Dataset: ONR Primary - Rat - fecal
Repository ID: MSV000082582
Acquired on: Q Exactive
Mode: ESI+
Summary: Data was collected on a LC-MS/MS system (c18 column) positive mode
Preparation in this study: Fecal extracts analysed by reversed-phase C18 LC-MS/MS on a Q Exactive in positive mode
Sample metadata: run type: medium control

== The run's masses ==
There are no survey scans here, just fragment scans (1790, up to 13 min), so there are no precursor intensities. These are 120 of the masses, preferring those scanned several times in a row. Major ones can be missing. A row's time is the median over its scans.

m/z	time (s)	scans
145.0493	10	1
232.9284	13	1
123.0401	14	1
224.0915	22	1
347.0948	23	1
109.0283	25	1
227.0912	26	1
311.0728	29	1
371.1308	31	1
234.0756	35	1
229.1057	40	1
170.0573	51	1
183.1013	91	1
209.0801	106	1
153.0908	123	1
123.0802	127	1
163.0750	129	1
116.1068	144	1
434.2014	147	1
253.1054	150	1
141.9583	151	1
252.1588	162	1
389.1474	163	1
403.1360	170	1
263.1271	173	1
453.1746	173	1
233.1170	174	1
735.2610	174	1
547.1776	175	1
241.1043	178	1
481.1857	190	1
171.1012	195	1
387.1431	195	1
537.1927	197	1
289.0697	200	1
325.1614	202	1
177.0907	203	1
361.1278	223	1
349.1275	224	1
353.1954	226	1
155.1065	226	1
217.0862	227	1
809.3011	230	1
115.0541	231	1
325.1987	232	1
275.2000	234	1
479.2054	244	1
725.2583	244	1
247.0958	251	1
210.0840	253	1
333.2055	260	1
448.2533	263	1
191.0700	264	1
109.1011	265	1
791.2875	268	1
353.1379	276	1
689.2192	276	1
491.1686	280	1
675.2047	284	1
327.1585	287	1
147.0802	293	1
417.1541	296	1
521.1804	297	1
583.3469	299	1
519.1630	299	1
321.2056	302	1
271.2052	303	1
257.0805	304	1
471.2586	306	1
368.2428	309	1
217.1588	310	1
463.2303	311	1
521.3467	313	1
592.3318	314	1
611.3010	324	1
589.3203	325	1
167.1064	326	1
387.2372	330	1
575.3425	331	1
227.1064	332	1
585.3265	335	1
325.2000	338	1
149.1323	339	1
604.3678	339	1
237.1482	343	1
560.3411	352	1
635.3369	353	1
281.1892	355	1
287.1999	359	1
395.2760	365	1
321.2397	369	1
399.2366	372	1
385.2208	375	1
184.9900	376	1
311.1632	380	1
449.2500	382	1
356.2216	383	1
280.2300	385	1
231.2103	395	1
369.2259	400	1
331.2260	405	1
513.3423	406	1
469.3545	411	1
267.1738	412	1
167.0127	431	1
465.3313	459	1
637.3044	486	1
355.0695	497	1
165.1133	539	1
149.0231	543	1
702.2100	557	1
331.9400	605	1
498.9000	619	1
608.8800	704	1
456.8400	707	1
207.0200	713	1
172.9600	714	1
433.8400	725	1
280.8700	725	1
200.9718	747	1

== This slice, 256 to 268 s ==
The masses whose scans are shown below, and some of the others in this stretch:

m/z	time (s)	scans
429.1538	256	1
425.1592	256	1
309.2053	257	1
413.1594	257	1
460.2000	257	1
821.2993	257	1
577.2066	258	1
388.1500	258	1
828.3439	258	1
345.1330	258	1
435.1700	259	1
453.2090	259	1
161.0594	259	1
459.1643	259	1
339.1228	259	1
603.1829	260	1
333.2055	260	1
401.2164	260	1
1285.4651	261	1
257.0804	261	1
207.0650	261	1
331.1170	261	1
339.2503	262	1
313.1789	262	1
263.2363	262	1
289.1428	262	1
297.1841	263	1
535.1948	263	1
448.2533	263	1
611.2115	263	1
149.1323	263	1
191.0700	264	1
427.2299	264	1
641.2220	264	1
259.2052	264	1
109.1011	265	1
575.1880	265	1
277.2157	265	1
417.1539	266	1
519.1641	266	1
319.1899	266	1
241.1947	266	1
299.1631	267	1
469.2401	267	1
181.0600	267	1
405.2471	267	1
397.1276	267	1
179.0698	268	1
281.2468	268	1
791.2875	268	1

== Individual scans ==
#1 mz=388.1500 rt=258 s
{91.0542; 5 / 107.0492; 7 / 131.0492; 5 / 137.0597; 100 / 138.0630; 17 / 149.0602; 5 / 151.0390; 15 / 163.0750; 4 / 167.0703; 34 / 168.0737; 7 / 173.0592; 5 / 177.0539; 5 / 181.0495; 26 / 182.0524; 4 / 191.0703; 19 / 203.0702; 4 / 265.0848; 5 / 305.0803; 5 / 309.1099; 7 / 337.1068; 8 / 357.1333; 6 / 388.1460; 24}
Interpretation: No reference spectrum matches. Formula candidates: C19H22N3O6+, score 0.59. Top candidate: [M+H]+ of C19H21N3O6. Under C19H22N3O6+: assigned ions: 203.0702 C12H11O3+, 191.0703 C11H11O3+, 181.0495 C9H9O4+, 177.0539 C10H9O3+, 173.0592 C11H9O2+, 167.0703 C9H11O3+, 163.0750 C10H11O2+, 151.0390 C8H7O3+, 149.0602 C9H9O2+, 137.0597 C8H9O2+, 131.0492 C9H7O+, 107.0492 C7H7O+, 91.0542 C7H7+.

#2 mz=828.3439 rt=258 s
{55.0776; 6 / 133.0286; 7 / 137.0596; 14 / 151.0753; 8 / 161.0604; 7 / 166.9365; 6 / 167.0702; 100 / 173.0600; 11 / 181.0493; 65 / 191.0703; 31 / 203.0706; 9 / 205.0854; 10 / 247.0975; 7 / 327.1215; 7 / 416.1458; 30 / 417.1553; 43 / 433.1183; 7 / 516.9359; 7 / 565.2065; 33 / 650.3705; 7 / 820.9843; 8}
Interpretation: C42H54NO16+; most likely C42H50O16 as [M+NH4]+. No structure assigned.
Peaks: m/z 133.0286 C8H5O2+; m/z 137.0596 C8H9O2+; m/z 151.0753 C9H11O2+; m/z 161.0604 C10H9O2+; m/z 167.0702 C9H11O3+; m/z 173.0600 C11H9O2+; m/z 181.0493 C9H9O4+; m/z 191.0703 C11H11O3+; m/z 203.0706 C12H11O3+; m/z 205.0854 C12H13O3+; m/z 327.1215 C19H19O5+; m/z 416.1458 C22H24O8+•; m/z 417.1553 C22H25O8+; m/z 433.1183 C14H25O15+; m/z 565.2065 C31H33O10+; m/z 650.3705 C38H52NO8+
Candidates for C42H50O16 [M+NH4]+, with the chance of each: COc1cc(C(O)C(CO)Oc2ccc(C(O)C(CO)Oc3c(OC)cc(C4OCC5C(c6cc(OC)c(O)c(OC)c6)OCC45)cc3OC)cc2OC)ccc1O: 20%; COc1cc(C(O)C(CO)Oc2c(OC)cc(C3OCC4C(c5cc(OC)c(OC(CO)C(O)c6ccc(O)c(OC)c6)c(OC)c5)OCC34)cc2OC)ccc1O: 7%; Phyllostadimer A, COc1cc(C(O)C2COC(c3cc(OC)c(O)c(OC)c3)C(C3COC(C(O)c4ccc(O)c(OC)c4)COC3c3cc(OC)c(O)c(OC)c3)CO2)ccc1O: 3%; something else: 70%

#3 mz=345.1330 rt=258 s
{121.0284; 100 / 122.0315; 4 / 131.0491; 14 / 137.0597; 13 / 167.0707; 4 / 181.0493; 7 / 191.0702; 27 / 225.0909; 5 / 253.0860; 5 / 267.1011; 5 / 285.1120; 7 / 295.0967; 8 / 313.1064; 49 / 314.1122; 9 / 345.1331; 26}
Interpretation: Ion formula probably C19H21O6+.
Peaks: m/z 121.0284 C7H5O2+; m/z 131.0491 C9H7O+; m/z 137.0597 C8H9O2+; m/z 167.0707 C9H11O3+; m/z 181.0493 C9H9O4+; m/z 191.0702 C11H11O3+; m/z 225.0909 C15H13O2+; m/z 253.0860 C16H13O3+ (loss of C3H8O3); m/z 267.1011 C17H15O3+ (loss of C2H6O3); m/z 285.1120 C17H17O4+ (loss of C2H4O2); m/z 295.0967 C18H15O4+; m/z 313.1064 C18H17O5+ (loss of CH4O); m/z 345.1331 C19H21O6+ precursor

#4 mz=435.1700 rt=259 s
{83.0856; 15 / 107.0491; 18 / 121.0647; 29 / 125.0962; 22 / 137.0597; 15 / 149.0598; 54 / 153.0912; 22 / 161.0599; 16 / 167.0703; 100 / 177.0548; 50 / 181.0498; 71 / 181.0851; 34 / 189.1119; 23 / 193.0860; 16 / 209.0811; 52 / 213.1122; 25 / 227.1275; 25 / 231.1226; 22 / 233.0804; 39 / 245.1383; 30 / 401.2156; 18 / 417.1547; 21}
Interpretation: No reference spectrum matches. No formula scored well. Fragments with one fitting formula: 167.0703 C9H11O3+, 153.0912 C9H13O2+, 137.0597 C8H9O2+, 125.0962 C8H13O+, 121.0647 C8H9O+, 107.0491 C7H7O+, 83.0856 C6H11+.

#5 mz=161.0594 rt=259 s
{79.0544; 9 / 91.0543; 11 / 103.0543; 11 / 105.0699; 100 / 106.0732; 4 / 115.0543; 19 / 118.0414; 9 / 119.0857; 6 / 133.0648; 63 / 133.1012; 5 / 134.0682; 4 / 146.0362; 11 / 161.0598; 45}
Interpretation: Composition C10H9O2+; not identified further.
Peaks: m/z 79.0544 C6H7+ (loss of C4H2O2); m/z 91.0543 C7H7+ (loss of C3H2O2); m/z 103.0543 C8H7+ (loss of C2H2O2); m/z 105.0699 C8H9+ (loss of C2O2); m/z 115.0543 C9H7+ (loss of CH2O2); m/z 133.0648 C9H9O+ (loss of CO); m/z 146.0362 C9H6O2+•; m/z 161.0598 C10H9O2+ precursor

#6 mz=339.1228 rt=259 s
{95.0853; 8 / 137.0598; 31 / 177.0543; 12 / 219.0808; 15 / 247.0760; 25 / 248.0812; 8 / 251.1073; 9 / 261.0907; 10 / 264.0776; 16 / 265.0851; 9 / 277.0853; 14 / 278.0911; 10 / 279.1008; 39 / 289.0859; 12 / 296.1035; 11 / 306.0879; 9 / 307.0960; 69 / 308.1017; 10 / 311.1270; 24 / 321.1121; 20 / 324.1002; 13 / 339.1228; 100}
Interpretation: Composition C20H19O5+; not identified further.
Peaks: m/z 95.0853 C7H11+; m/z 137.0598 C8H9O2+; m/z 177.0543 C10H9O3+; m/z 219.0808 C16H11O+; m/z 247.0760 C17H11O2+ (loss of C3H8O3); m/z 251.1073 C17H15O2+ (loss of C3H4O3); m/z 261.0907 C18H13O2+ (loss of C2H6O3); m/z 264.0776 C17H12O3+•; m/z 265.0851 C17H13O3+ (loss of C3H6O2); m/z 277.0853 C18H13O3+ (loss of C2H6O2); m/z 279.1008 C18H15O3+ (loss of C2H4O2); m/z 289.0859 C19H13O3+; m/z 296.1035 C18H16O4+•; m/z 306.0879 C19H14O4+•; m/z 307.0960 C19H15O4+ (loss of CH4O); m/z 311.1270 C19H19O4+ (loss of CO); m/z 321.1121 C20H17O4+ (loss of H2O); m/z 324.1002 C19H16O5+•; m/z 339.1228 C20H19O5+ precursor

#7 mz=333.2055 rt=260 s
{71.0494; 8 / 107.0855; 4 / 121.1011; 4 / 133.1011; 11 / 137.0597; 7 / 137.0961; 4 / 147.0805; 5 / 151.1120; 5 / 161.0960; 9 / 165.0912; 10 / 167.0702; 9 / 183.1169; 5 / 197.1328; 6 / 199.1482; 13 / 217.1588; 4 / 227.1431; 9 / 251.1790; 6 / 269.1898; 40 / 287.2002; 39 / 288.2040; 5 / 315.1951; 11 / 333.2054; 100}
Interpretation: Composition C20H29O4+; not identified further.
Peaks: m/z 71.0494 C4H7O+; m/z 107.0855 C8H11+; m/z 121.1011 C9H13+; m/z 133.1011 C10H13+; m/z 137.0597 C8H9O2+; m/z 137.0961 C9H13O+; m/z 147.0805 C10H11O+; m/z 151.1120 C10H15O+; m/z 161.0960 C11H13O+; m/z 165.0912 C10H13O2+; m/z 167.0702 C9H11O3+; m/z 183.1169 C14H15+; m/z 197.1328 C15H17+; m/z 199.1482 C15H19+; m/z 217.1588 C15H21O+; m/z 227.1431 C16H19O+; m/z 251.1790 C19H23+; m/z 269.1898 C19H25O+ (loss of CH2O2 + H2O); m/z 287.2002 C19H27O2+ (loss of CH2O2); m/z 315.1951 C20H27O3+ (loss of H2O); m/z 333.2054 C20H29O4+ precursor

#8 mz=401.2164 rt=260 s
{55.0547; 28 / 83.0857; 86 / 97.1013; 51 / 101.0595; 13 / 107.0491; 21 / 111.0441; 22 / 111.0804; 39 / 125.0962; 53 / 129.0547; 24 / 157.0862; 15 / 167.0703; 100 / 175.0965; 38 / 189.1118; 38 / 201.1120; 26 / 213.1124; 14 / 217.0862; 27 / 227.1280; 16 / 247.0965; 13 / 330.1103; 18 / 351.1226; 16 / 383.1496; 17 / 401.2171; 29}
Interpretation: Level 4: C20H33O8+.
Peaks: m/z 55.0547 C4H7+; m/z 83.0857 C6H11+; m/z 97.1013 C7H13+; m/z 101.0595 C5H9O2+; m/z 107.0491 C7H7O+; m/z 111.0441 C6H7O2+; m/z 111.0804 C7H11O+; m/z 125.0962 C8H13O+; m/z 129.0547 C6H9O3+; m/z 157.0862 C8H13O3+; m/z 167.0703 C9H11O3+; m/z 175.0965 C8H15O4+; m/z 189.1118 C9H17O4+; m/z 201.1120 C10H17O4+; m/z 213.1124 C11H17O4+; m/z 217.0862 C13H13O3+; m/z 227.1280 C12H19O4+; m/z 401.2171 C20H33O8+ precursor

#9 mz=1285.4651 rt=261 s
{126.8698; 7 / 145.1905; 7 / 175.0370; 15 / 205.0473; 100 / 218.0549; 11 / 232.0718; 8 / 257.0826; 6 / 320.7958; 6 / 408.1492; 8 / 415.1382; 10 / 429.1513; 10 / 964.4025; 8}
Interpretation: Ion formula probably C66H77O26+. Another ion of the same compound would help confirm this. Some main peaks are unassigned, so the spectrum may be mixed.

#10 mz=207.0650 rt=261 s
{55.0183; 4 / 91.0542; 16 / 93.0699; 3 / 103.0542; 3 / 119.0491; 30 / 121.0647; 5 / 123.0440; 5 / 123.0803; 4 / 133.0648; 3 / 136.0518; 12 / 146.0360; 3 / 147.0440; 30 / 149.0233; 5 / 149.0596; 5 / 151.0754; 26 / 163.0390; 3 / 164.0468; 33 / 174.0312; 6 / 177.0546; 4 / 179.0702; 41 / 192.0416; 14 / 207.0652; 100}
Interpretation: Composition C11H11O4+; not identified further.
Peaks: m/z 55.0183 C3H3O+; m/z 91.0542 C7H7+; m/z 93.0699 C7H9+; m/z 103.0542 C8H7+; m/z 119.0491 C8H7O+ (loss of C3H4O3); m/z 121.0647 C8H9O+ (loss of C3H2O3); m/z 123.0440 C7H7O2+ (loss of C4H4O2); m/z 123.0803 C8H11O+ (loss of C3O3); m/z 133.0648 C9H9O+ (loss of C2H2O3); m/z 136.0518 C8H8O2+•; m/z 147.0440 C9H7O2+ (loss of C2H4O2); m/z 149.0233 C8H5O3+ (loss of C3H6O); m/z 149.0596 C9H9O2+ (loss of C2H2O2); m/z 151.0754 C9H11O2+ (loss of C2O2); m/z 163.0390 C9H7O3+ (loss of C2H4O); m/z 164.0468 C9H8O3+•; m/z 174.0312 C10H6O3+•; m/z 177.0546 C10H9O3+ (loss of CH2O); m/z 179.0702 C10H11O3+ (loss of CO); m/z 192.0416 C10H8O4+•; m/z 207.0652 C11H11O4+ precursor

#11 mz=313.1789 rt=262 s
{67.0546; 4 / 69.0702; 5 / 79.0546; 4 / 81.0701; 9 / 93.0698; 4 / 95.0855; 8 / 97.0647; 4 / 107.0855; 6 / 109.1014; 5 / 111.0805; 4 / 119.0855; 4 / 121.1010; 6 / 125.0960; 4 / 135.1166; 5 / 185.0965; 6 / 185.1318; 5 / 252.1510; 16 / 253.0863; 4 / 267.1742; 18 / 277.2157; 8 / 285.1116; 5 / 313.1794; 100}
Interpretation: Composition C20H25O3+; not identified further.
Peaks: m/z 67.0546 C5H7+; m/z 69.0702 C5H9+; m/z 79.0546 C6H7+; m/z 81.0701 C6H9+; m/z 93.0698 C7H9+; m/z 95.0855 C7H11+; m/z 97.0647 C6H9O+; m/z 107.0855 C8H11+; m/z 109.1014 C8H13+; m/z 111.0805 C7H11O+; m/z 119.0855 C9H11+; m/z 121.1010 C9H13+; m/z 125.0960 C8H13O+; m/z 135.1166 C10H15+; m/z 185.0965 C13H13O+; m/z 185.1318 C14H17+; m/z 252.1510 C18H20O+•; m/z 267.1742 C19H23O+ (loss of CH2O2); m/z 313.1794 C20H25O3+ precursor

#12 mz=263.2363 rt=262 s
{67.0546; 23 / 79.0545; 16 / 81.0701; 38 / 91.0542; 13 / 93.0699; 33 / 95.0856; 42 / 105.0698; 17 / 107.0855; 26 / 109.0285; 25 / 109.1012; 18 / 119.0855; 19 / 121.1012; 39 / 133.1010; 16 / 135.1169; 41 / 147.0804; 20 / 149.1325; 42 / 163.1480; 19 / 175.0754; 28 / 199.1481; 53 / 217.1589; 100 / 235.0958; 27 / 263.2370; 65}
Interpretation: Composition C18H31O+; not identified further.
Peaks: m/z 67.0546 C5H7+; m/z 79.0545 C6H7+; m/z 81.0701 C6H9+; m/z 91.0542 C7H7+; m/z 93.0699 C7H9+; m/z 95.0856 C7H11+; m/z 105.0698 C8H9+; m/z 107.0855 C8H11+; m/z 109.1012 C8H13+; m/z 119.0855 C9H11+; m/z 121.1012 C9H13+; m/z 133.1010 C10H13+; m/z 135.1169 C10H15+; m/z 149.1325 C11H17+; m/z 163.1480 C12H19+; m/z 263.2370 C18H31O+ precursor

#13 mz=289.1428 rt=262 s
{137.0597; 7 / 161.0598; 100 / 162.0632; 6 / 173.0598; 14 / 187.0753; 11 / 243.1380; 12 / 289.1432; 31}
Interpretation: Composition C17H21O4+; not identified further. Class: Prenol lipids.
Peaks: m/z 137.0597 C8H9O2+; m/z 161.0598 C10H9O2+; m/z 173.0598 C11H9O2+; m/z 187.0753 C12H11O2+; m/z 243.1380 C16H19O2+ (loss of CH2O2); m/z 289.1432 C17H21O4+ precursor

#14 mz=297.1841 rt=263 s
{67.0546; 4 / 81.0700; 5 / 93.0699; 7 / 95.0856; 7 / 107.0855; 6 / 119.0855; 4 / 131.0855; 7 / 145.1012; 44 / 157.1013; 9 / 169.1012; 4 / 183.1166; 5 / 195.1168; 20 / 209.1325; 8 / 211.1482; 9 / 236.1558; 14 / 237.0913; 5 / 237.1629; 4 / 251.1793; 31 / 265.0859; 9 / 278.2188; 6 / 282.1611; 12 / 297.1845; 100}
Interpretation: Composition C20H25O2+; not identified further. Class: Prenol lipids.
Peaks: m/z 67.0546 C5H7+; m/z 81.0700 C6H9+; m/z 93.0699 C7H9+; m/z 95.0856 C7H11+; m/z 107.0855 C8H11+; m/z 119.0855 C9H11+; m/z 131.0855 C10H11+; m/z 145.1012 C11H13+; m/z 157.1013 C12H13+; m/z 169.1012 C13H13+; m/z 183.1166 C14H15+; m/z 195.1168 C15H15+; m/z 209.1325 C16H17+ (loss of C4H8O2); m/z 211.1482 C16H19+ (loss of C4H6O2); m/z 236.1558 C18H20+•; m/z 237.1629 C18H21+ (loss of C2H4O2); m/z 251.1793 C19H23+ (loss of CH2O2); m/z 282.1611 C19H22O2+•; m/z 297.1845 C20H25O2+ precursor

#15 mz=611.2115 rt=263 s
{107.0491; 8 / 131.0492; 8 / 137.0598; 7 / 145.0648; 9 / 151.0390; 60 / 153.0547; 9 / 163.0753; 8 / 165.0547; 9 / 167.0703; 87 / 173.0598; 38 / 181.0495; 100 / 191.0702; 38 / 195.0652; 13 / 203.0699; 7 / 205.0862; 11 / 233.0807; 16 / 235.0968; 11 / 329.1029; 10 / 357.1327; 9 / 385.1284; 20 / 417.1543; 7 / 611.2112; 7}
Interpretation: Composition C32H35O12+; not identified further. Class: Furanoid lignans.
Peaks: m/z 107.0491 C7H7O+; m/z 131.0492 C9H7O+; m/z 137.0598 C8H9O2+; m/z 145.0648 C10H9O+; m/z 151.0390 C8H7O3+; m/z 153.0547 C8H9O3+; m/z 163.0753 C10H11O2+; m/z 165.0547 C9H9O3+; m/z 167.0703 C9H11O3+; m/z 173.0598 C11H9O2+; m/z 181.0495 C9H9O4+; m/z 191.0702 C11H11O3+; m/z 195.0652 C10H11O4+; m/z 203.0699 C12H11O3+; m/z 205.0862 C12H13O3+; m/z 233.0807 C13H13O4+; m/z 235.0968 C13H15O4+; m/z 329.1029 C18H17O6+; m/z 357.1327 C20H21O6+; m/z 385.1284 C21H21O7+; m/z 417.1543 C22H25O8+; m/z 611.2112 C32H35O12+ precursor

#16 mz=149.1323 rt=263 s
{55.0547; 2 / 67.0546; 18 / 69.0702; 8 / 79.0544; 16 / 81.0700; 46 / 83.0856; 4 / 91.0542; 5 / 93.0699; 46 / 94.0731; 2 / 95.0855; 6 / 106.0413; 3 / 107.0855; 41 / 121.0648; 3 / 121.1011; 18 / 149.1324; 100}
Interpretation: Composition C11H17+; not identified further.
Peaks: m/z 55.0547 C4H7+ (loss of C7H10); m/z 67.0546 C5H7+ (loss of C6H10); m/z 69.0702 C5H9+ (loss of C6H8); m/z 79.0544 C6H7+ (loss of C5H10); m/z 81.0700 C6H9+ (loss of C5H8); m/z 83.0856 C6H11+ (loss of C5H6); m/z 91.0542 C7H7+ (loss of C4H10); m/z 93.0699 C7H9+ (loss of C4H8); m/z 95.0855 C7H11+ (loss of C4H6); m/z 107.0855 C8H11+ (loss of C3H6); m/z 121.1011 C9H13+ (loss of C2H4); m/z 149.1324 C11H17+ precursor

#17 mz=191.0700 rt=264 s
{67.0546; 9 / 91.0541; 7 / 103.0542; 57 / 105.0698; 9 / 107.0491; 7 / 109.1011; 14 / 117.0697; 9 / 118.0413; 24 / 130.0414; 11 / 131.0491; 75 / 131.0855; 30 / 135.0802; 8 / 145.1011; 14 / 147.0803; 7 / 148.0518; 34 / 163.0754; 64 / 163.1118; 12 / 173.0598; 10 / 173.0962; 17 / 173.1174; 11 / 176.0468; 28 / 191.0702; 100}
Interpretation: Composition C11H11O3+; not identified further.
Peaks: m/z 67.0546 C5H7+; m/z 91.0541 C7H7+; m/z 103.0542 C8H7+ (loss of C3H4O3); m/z 105.0698 C8H9+ (loss of C3H2O3); m/z 107.0491 C7H7O+ (loss of C4H4O2); m/z 117.0697 C9H9+ (loss of C2H2O3); m/z 118.0413 C8H6O+•; m/z 130.0414 C9H6O+•; m/z 131.0491 C9H7O+ (loss of C2H4O2); m/z 135.0802 C9H11O+ (loss of C2O2); m/z 147.0803 C10H11O+ (loss of CO2); m/z 148.0518 C9H8O2+•; m/z 163.0754 C10H11O2+ (loss of CO); m/z 173.0598 C11H9O2+ (loss of H2O); m/z 176.0468 C10H8O3+•; m/z 191.0702 C11H11O3+ precursor

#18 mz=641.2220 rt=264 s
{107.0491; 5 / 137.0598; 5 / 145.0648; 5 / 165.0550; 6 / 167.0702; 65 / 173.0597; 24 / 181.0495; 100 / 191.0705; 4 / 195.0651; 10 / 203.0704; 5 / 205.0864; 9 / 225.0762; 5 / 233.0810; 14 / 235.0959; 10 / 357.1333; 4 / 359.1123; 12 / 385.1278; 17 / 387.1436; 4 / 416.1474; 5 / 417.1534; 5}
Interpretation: C33H37O13+; most likely C33H36O13 as [M+H]+. No structure assigned. Class: Furanoid lignans.
Peaks: m/z 107.0491 C7H7O+; m/z 137.0598 C8H9O2+; m/z 145.0648 C10H9O+; m/z 165.0550 C9H9O3+; m/z 167.0702 C9H11O3+; m/z 173.0597 C11H9O2+; m/z 181.0495 C9H9O4+; m/z 191.0705 C11H11O3+; m/z 195.0651 C10H11O4+; m/z 203.0704 C12H11O3+; m/z 205.0864 C12H13O3+; m/z 225.0762 C11H13O5+; m/z 233.0810 C13H13O4+; m/z 235.0959 C13H15O4+; m/z 357.1333 C20H21O6+; m/z 359.1123 C19H19O7+; m/z 385.1278 C21H21O7+; m/z 387.1436 C21H23O7+; m/z 417.1534 C22H25O8+

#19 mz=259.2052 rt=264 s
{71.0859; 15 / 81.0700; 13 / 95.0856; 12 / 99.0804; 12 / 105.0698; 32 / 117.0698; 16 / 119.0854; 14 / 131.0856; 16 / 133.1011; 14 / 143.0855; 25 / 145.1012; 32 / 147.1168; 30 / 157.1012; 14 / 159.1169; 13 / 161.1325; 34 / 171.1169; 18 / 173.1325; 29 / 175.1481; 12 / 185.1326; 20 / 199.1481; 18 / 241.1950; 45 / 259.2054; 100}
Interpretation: Composition C18H27O+; not identified further. Class: Fatty Acyls.
Peaks: m/z 71.0859 C5H11+; m/z 81.0700 C6H9+; m/z 95.0856 C7H11+; m/z 99.0804 C6H11O+; m/z 105.0698 C8H9+; m/z 117.0698 C9H9+; m/z 119.0854 C9H11+; m/z 131.0856 C10H11+; m/z 133.1011 C10H13+; m/z 143.0855 C11H11+; m/z 145.1012 C11H13+; m/z 147.1168 C11H15+; m/z 157.1012 C12H13+; m/z 159.1169 C12H15+; m/z 161.1325 C12H17+ (loss of C6H10O); m/z 171.1169 C13H15+ (loss of C5H12O); m/z 173.1325 C13H17+ (loss of C5H10O); m/z 175.1481 C13H19+ (loss of C5H8O); m/z 185.1326 C14H17+ (loss of C4H10O); m/z 199.1481 C15H19+ (loss of C3H8O); m/z 241.1950 C18H25+ (loss of H2O); m/z 259.2054 C18H27O+ precursor

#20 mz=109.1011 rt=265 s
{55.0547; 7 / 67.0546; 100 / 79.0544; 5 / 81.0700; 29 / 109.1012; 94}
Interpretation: Composition C8H13+; not identified further.
Peaks: m/z 55.0547 C4H7+ (loss of C4H6); m/z 67.0546 C5H7+ (loss of C3H6); m/z 79.0544 C6H7+ (loss of C2H6); m/z 81.0700 C6H9+ (loss of C2H4); m/z 109.1012 C8H13+ precursor

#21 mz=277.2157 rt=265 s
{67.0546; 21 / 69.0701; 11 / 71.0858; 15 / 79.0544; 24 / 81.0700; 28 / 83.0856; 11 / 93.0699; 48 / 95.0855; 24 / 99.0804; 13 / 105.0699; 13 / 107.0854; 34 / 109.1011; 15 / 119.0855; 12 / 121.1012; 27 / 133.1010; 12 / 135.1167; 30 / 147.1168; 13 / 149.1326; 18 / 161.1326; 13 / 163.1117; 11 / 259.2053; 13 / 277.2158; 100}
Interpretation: Composition C18H29O2+; not identified further.
Peaks: m/z 67.0546 C5H7+; m/z 69.0701 C5H9+; m/z 71.0858 C5H11+; m/z 79.0544 C6H7+; m/z 81.0700 C6H9+; m/z 83.0856 C6H11+; m/z 93.0699 C7H9+; m/z 95.0855 C7H11+; m/z 99.0804 C6H11O+; m/z 105.0699 C8H9+; m/z 107.0854 C8H11+; m/z 109.1011 C8H13+; m/z 119.0855 C9H11+; m/z 121.1012 C9H13+; m/z 133.1010 C10H13+; m/z 135.1167 C10H15+; m/z 147.1168 C11H15+; m/z 149.1326 C11H17+; m/z 161.1326 C12H17+; m/z 163.1117 C11H15O+; m/z 259.2053 C18H27O+ (loss of H2O); m/z 277.2158 C18H29O2+ precursor

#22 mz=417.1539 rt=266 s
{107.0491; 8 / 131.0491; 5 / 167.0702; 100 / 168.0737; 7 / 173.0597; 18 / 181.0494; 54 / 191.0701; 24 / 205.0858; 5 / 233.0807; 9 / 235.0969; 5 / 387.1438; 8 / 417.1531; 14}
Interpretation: Composition C22H25O8+; not identified further. Class: Furanoid lignans.
Peaks: m/z 107.0491 C7H7O+; m/z 131.0491 C9H7O+; m/z 167.0702 C9H11O3+; m/z 173.0597 C11H9O2+; m/z 181.0494 C9H9O4+; m/z 191.0701 C11H11O3+; m/z 205.0858 C12H13O3+; m/z 233.0807 C13H13O4+; m/z 235.0969 C13H15O4+; m/z 387.1438 C21H23O7+ (loss of CH2O); m/z 417.1531 C22H25O8+ precursor

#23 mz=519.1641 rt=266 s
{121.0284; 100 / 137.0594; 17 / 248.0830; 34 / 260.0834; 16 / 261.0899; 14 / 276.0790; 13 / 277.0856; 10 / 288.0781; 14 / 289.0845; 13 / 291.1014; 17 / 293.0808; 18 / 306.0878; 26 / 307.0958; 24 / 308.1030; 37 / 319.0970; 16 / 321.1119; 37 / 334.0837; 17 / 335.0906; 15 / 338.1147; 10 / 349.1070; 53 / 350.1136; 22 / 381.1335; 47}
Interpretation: Composition C29H27O9+; not identified further.
Peaks: m/z 121.0284 C7H5O2+; m/z 137.0594 C8H9O2+; m/z 248.0830 C17H12O2+•; m/z 260.0834 C18H12O2+•; m/z 276.0790 C18H12O3+•; m/z 277.0856 C18H13O3+; m/z 288.0781 C19H12O3+•; m/z 291.1014 C19H15O3+; m/z 293.0808 C18H13O4+; m/z 306.0878 C19H14O4+•; m/z 307.0958 C19H15O4+; m/z 319.0970 C20H15O4+; m/z 321.1119 C20H17O4+; m/z 334.0837 C20H14O5+•; m/z 335.0906 C20H15O5+; m/z 338.1147 C20H18O5+•; m/z 349.1070 C21H17O5+; m/z 350.1136 C21H18O5+•; m/z 381.1335 C22H21O6+

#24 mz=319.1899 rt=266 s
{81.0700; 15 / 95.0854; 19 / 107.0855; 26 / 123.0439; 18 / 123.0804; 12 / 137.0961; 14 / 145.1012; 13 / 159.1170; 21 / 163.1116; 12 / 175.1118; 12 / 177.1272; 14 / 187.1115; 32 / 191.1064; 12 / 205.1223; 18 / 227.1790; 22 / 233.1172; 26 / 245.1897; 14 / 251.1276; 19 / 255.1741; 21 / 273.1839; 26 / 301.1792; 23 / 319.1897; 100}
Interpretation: Composition C19H27O4+; not identified further.
Peaks: m/z 81.0700 C6H9+; m/z 95.0854 C7H11+; m/z 107.0855 C8H11+; m/z 123.0439 C7H7O2+; m/z 123.0804 C8H11O+; m/z 137.0961 C9H13O+; m/z 145.1012 C11H13+; m/z 159.1170 C12H15+; m/z 163.1116 C11H15O+; m/z 175.1118 C12H15O+; m/z 177.1272 C12H17O+; m/z 187.1115 C13H15O+; m/z 191.1064 C12H15O2+; m/z 205.1223 C13H17O2+; m/z 227.1790 C17H23+ (loss of C2H4O4); m/z 233.1172 C14H17O3+ (loss of C5H10O); m/z 245.1897 C17H25O+ (loss of C2H2O3); m/z 251.1276 C14H19O4+ (loss of C5H8); m/z 255.1741 C18H23O+ (loss of CH2O2 + H2O); m/z 273.1839 C18H25O2+ (loss of CH2O2); m/z 301.1792 C19H25O3+ (loss of H2O); m/z 319.1897 C19H27O4+ precursor

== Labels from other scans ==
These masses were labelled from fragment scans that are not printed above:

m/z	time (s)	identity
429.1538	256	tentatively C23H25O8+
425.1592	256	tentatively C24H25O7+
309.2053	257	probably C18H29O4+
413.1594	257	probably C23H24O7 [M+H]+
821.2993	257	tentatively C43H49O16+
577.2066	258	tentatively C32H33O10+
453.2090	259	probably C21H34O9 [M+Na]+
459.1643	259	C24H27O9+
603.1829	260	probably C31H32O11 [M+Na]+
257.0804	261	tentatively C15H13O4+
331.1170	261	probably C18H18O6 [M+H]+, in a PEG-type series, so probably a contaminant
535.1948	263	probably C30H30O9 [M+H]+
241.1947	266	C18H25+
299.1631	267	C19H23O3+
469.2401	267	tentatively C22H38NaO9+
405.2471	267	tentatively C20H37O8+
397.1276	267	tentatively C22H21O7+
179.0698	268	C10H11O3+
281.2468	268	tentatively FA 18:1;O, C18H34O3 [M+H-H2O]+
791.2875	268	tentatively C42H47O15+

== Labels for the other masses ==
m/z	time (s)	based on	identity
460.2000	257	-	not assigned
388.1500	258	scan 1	not assigned
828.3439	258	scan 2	probably C42H50O16 [M+NH4]+
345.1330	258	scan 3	tentatively C19H21O6+
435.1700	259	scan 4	not assigned
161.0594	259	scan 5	C10H9O2+
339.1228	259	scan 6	C20H19O5+
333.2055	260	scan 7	C20H29O4+
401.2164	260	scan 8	C20H33O8+
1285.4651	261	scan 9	tentatively C66H77O26+ (the spectrum may be mixed)
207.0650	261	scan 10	C11H11O4+
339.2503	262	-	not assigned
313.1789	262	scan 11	C20H25O3+
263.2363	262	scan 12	C18H31O+
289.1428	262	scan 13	C17H21O4+
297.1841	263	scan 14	C20H25O2+
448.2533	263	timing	probably [M+NH4]+ of the molecule that gives 453.2090 (C21H34O9)
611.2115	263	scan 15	C32H35O12+
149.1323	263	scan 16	C11H17+
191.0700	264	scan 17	C11H11O3+
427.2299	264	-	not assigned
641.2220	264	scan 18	probably C33H36O13 [M+H]+
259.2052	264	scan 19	C18H27O+
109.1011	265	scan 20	C8H13+
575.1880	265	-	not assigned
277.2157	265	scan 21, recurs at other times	C18H29O2+ (perhaps background, or a peak's tail)
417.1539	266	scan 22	C22H25O8+
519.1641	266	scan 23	C29H27O9+
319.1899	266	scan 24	C19H27O4+
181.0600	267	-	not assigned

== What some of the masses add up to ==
- At 259 s, 2 masses probably come from one molecule, C21H34O9: 453.2090 [M+Na]+ and 448.2533 [M+NH4]+.